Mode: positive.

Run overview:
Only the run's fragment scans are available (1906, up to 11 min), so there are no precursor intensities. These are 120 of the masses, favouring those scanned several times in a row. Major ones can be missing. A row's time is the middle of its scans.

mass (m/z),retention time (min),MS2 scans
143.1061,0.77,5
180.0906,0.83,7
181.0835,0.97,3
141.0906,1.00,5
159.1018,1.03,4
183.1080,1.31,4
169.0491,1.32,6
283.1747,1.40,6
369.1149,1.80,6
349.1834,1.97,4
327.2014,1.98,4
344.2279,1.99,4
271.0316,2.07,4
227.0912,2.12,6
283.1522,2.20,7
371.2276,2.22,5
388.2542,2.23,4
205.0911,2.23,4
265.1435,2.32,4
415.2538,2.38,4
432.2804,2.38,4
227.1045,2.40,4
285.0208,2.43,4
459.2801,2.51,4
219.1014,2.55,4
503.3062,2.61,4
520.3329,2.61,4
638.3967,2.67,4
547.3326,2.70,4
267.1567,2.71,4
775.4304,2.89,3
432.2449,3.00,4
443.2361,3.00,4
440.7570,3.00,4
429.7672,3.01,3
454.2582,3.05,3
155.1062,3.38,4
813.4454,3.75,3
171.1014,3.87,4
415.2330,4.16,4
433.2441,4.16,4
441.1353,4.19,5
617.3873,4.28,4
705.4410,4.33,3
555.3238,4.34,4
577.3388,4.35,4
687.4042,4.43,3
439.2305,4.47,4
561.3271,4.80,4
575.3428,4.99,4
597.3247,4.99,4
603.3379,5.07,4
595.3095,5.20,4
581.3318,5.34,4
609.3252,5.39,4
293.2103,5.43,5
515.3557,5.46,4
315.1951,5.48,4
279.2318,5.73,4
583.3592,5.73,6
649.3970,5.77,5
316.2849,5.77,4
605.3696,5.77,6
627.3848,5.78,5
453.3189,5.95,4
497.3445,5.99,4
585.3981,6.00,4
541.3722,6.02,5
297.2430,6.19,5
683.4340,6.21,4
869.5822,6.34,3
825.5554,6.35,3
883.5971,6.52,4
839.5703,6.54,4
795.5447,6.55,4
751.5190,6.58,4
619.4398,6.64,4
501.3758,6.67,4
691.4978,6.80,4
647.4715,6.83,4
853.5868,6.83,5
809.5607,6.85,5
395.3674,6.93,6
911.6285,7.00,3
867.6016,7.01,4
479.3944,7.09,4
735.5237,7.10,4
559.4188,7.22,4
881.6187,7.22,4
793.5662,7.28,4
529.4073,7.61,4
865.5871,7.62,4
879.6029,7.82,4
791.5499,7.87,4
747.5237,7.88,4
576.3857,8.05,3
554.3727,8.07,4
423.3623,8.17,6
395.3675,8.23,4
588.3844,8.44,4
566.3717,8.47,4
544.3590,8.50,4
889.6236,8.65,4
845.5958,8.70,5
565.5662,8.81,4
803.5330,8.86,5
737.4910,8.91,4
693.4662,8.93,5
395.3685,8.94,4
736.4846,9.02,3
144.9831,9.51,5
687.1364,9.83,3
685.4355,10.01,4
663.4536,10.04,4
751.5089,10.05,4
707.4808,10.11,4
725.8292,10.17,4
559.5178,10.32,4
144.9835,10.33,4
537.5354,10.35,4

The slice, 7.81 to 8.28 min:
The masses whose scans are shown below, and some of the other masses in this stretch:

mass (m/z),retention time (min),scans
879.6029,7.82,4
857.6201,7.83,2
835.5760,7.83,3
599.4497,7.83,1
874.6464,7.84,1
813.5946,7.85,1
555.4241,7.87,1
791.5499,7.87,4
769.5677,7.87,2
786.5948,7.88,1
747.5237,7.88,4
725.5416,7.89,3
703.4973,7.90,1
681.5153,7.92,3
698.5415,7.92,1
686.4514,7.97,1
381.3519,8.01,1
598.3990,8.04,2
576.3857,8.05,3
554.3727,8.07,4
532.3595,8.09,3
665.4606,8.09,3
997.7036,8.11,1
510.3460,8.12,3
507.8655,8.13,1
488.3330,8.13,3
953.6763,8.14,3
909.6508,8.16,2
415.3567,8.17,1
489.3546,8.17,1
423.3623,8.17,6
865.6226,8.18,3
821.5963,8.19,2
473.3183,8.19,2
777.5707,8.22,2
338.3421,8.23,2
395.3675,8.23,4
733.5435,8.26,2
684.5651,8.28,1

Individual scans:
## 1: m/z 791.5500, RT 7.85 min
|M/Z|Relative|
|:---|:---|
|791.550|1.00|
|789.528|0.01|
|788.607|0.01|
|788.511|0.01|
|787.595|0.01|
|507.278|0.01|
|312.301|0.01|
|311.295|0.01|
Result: Tentative composition C41H80N2O10P+. This scan alone may not settle the call.

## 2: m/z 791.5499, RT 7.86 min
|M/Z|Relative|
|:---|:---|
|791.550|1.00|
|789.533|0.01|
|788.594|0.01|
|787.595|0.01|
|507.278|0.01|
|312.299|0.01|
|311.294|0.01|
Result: Tentative composition C40H80NaO13+. Another ion of the same compound would help confirm this.

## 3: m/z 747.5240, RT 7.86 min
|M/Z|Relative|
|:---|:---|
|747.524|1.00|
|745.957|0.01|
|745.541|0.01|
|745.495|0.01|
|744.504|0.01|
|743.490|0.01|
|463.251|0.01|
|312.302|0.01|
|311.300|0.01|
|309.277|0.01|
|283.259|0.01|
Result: Tentative composition C38H76NaO12+. This scan alone may not settle the call.

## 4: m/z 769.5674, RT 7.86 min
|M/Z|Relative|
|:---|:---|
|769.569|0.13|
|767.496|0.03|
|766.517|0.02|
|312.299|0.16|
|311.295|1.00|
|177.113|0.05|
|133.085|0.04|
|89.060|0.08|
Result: C40H81O13+; most likely C40H80O13 as [M+H]+. No structure assigned. This scan alone may not settle the call.
Assigned peaks:
769.569 C40H81O13+ (precursor)
311.295 C20H39O2+
89.060 C4H9O2+
Ranked candidates for C40H80O13 [M+H]+:
CCCCCCCCCCCCCCCCCC(=O)OCCOCCOCCOCCOCCOCCOCCOCCOCCOCCOCCO 38%
something else 62%

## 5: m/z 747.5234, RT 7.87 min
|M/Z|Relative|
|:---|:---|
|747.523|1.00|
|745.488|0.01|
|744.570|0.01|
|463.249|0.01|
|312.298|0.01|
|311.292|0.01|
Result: Tentative composition C38H76NaO12+. This scan alone may not settle the call.

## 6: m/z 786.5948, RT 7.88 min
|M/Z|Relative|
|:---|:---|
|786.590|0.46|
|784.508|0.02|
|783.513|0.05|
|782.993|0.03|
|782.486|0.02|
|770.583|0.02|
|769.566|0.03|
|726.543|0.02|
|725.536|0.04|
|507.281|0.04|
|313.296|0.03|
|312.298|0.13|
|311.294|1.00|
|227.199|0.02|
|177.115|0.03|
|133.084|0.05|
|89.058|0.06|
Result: Elutes with scan 4, and the two masses fit one molecule, C40H80O13, as [M+H]+ there and [M+NH4]+ here. The ion is then C40H84NO13+.
Assigned peaks:
786.590 C40H84NO13+ (precursor)
311.294 C20H39O2+

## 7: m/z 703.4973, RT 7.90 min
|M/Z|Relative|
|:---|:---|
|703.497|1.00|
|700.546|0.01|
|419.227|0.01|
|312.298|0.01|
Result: The ion is C36H72NaO11+. This scan alone may not settle the call.

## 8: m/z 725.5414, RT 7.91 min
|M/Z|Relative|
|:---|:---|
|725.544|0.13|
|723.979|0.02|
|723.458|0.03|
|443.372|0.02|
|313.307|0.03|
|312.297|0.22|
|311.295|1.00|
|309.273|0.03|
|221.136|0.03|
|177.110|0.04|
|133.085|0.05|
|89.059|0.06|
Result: Tentative composition C38H77O12+. Another ion of the same compound would help confirm this.
Assigned peaks:
725.544 C38H77O12+ (precursor)
311.295 C20H39O2+
133.085 C6H13O3+
89.059 C4H9O2+

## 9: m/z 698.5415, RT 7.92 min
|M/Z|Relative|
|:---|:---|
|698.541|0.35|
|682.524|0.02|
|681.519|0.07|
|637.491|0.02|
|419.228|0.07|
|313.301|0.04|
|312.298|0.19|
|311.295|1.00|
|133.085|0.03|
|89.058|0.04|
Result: The ion is C36H76NO11+. Another ion of the same compound would help confirm this.
Assigned peaks:
698.541 C36H76NO11+ (precursor)
311.295 C20H39O2+

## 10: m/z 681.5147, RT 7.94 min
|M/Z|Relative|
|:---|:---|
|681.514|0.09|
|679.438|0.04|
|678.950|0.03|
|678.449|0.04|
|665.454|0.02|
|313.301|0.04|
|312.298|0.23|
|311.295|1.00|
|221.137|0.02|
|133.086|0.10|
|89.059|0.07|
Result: Tentative composition C36H73O11+. This scan alone may not settle the call.

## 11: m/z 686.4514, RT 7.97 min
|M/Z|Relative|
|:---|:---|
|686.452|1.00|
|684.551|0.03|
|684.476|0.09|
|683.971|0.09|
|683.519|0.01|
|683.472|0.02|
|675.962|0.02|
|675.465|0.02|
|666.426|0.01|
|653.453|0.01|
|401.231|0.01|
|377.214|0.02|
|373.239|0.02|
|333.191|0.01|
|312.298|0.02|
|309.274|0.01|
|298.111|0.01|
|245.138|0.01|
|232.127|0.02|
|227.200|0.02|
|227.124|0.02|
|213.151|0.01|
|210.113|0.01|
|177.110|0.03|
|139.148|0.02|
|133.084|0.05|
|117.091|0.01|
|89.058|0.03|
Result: Small ions: 139.148 C10H19+, 117.091 C6H13O2+.

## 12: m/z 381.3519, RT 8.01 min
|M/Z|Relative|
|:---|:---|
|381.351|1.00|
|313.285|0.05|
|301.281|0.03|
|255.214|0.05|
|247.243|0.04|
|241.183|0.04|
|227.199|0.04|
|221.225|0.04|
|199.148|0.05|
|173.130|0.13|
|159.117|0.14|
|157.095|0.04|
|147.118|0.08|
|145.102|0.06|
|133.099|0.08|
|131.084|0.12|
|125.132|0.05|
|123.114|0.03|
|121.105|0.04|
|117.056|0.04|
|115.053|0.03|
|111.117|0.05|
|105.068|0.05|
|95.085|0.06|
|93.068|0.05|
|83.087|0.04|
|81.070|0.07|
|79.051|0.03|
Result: Tentative composition C28H45+.

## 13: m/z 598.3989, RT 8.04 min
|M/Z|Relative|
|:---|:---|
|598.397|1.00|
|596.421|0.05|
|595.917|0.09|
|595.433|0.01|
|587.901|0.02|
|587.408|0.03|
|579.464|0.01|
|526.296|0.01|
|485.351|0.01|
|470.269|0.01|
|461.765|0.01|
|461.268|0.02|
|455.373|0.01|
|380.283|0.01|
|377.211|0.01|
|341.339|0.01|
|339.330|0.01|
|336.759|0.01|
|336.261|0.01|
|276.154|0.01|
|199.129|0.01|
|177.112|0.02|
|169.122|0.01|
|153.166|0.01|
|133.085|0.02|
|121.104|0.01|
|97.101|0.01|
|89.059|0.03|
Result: Small ions: 169.122 C10H17O2+, 97.101 C7H13+, 89.059 C4H9O2+.

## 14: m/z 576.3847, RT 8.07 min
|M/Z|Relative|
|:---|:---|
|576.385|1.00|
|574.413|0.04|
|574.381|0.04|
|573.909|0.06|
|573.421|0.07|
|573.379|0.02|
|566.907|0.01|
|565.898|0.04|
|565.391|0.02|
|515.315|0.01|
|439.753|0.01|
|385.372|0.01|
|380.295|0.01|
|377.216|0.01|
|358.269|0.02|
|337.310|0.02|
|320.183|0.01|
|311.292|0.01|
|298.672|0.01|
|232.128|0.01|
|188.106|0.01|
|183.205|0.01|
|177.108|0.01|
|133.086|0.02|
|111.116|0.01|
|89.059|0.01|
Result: Small ions: 133.086 C6H13O3+, 111.116 C8H15+, 89.059 C4H9O2+.

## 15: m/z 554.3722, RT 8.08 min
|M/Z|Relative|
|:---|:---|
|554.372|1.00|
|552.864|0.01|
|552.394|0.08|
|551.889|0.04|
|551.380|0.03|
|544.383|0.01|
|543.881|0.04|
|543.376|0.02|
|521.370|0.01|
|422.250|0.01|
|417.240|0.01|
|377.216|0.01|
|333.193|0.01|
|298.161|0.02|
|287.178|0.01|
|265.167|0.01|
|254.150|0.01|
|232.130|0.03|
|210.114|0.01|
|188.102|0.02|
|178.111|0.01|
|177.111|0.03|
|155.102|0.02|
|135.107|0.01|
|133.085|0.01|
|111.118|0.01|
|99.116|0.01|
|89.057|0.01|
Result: Small ions: 99.116 C7H15+.

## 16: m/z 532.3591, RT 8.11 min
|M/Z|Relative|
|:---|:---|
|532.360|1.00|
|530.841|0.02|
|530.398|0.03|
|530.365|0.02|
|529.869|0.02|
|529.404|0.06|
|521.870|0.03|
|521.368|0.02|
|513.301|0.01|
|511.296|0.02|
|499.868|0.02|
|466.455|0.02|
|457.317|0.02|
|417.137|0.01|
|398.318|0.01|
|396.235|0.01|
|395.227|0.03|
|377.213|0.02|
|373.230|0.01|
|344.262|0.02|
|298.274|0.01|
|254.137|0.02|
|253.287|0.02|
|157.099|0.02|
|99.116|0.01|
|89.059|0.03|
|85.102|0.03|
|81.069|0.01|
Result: Small ions: 81.069 C6H9+.

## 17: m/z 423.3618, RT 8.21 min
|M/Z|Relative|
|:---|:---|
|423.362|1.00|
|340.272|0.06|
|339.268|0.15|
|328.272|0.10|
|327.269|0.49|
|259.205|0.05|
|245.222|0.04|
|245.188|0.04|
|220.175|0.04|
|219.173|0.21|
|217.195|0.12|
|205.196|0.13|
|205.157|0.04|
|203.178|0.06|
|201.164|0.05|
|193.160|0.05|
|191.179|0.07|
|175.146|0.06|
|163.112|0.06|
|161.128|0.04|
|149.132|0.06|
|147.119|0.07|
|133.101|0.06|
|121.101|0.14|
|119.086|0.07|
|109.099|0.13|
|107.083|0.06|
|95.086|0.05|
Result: Tentative composition C30H47O+.
Assigned peaks:
423.362 C30H47O+ (precursor)
339.268 C24H35O+ loss of C6H12
327.269 C23H35O+ loss of C7H12
259.205 C18H27O+ loss of C12H20
219.173 C15H23O+
217.195 C16H25+
205.196 C15H25+
203.178 C15H23+
201.164 C15H21+
191.179 C14H23+
163.112 C11H15O+
149.132 C11H17+
133.101 C10H13+
121.101 C9H13+
119.086 C9H11+
95.086 C7H11+

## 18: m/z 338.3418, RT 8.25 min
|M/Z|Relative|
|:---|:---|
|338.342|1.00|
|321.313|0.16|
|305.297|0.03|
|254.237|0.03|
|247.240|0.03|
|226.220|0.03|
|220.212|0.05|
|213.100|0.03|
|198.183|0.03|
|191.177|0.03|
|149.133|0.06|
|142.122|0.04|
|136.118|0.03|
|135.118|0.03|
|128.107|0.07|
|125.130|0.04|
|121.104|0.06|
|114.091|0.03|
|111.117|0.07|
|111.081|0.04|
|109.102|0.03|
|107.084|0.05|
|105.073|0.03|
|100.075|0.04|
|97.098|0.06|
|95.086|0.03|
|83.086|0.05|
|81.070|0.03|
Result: The ion is C22H44NO+.

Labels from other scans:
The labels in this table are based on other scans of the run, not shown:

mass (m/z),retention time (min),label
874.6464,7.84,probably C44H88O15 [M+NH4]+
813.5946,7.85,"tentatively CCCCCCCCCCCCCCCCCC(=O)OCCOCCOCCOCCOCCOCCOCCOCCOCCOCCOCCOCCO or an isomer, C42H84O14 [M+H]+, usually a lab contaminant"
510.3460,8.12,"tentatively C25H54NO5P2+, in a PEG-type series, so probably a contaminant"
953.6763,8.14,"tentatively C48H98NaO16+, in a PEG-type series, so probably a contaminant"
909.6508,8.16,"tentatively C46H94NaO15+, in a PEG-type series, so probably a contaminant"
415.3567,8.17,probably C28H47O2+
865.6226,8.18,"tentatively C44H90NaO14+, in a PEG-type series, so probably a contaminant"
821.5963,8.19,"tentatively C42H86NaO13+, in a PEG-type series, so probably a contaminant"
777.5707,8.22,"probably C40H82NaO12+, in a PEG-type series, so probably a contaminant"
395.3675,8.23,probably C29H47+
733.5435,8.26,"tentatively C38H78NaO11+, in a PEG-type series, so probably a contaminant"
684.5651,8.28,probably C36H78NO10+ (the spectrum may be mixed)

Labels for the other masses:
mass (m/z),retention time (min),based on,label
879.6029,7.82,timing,probably [M+Na]+ of the molecule that gives 874.6464 (C44H88O15)
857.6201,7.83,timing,probably [M+H]+ of the molecule that gives 874.6464 (C44H88O15)
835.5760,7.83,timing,"probably [M+Na]+ of the molecule that gives 813.5946 (C42H84O14), usually a lab contaminant"
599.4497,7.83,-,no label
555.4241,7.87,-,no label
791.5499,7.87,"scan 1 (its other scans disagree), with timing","tentatively C41H80N2O10P+, though it may just be [M+Na]+ of the molecule that gives 769.5677 (C40H80O13)"
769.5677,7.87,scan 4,probably C40H80O13 [M+H]+
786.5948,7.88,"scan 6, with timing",probably [M+NH4]+ of the molecule that gives 769.5677 (C40H80O13)
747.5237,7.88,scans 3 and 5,tentatively C38H76NaO12+
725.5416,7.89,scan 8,tentatively C38H77O12+
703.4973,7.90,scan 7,probably C36H72NaO11+
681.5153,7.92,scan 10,tentatively C36H73O11+
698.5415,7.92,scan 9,probably C36H76NO11+
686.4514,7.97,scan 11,no label
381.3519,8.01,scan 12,tentatively C28H45+
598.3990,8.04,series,"likely an ethoxylated polymer, one of a series 44.026 Da apart in neutral mass"
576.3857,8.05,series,"likely an ethoxylated polymer, one of a series 44.026 Da apart in neutral mass"
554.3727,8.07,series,"likely an ethoxylated polymer, one of a series 44.026 Da apart in neutral mass"
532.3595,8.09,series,"likely an ethoxylated polymer, one of a series 44.026 Da apart in neutral mass"
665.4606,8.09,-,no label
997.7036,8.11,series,"likely an ethoxylated polymer, one of a series 44.026 Da apart in neutral mass"
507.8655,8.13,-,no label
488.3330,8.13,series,"likely an ethoxylated polymer, one of a series 44.026 Da apart in neutral mass"
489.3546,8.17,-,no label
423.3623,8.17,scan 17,tentatively C30H47O+
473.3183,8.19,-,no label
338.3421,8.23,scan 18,probably C22H44NO+

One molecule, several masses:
- At 7.84 min, 3 masses probably come from one molecule, C44H88O15: 874.6464 [M+NH4]+, 857.6201 [M+H]+ and 879.6029 [M+Na]+.
- At 7.85 min, 2 masses probably come from one molecule, tentatively CCCCCCCCCCCCCCCCCC(=O)OCCOCCOCCOCCOCCOCCOCCOCCOCCOCCOCCOCCO or an isomer (C42H84O14), usually a lab contaminant: 813.5946 [M+H]+ and 835.5760 [M+Na]+.
- At 7.87 min, 2 masses probably come from one molecule, C40H80O13: 769.5677 [M+H]+ and 786.5948 [M+NH4]+.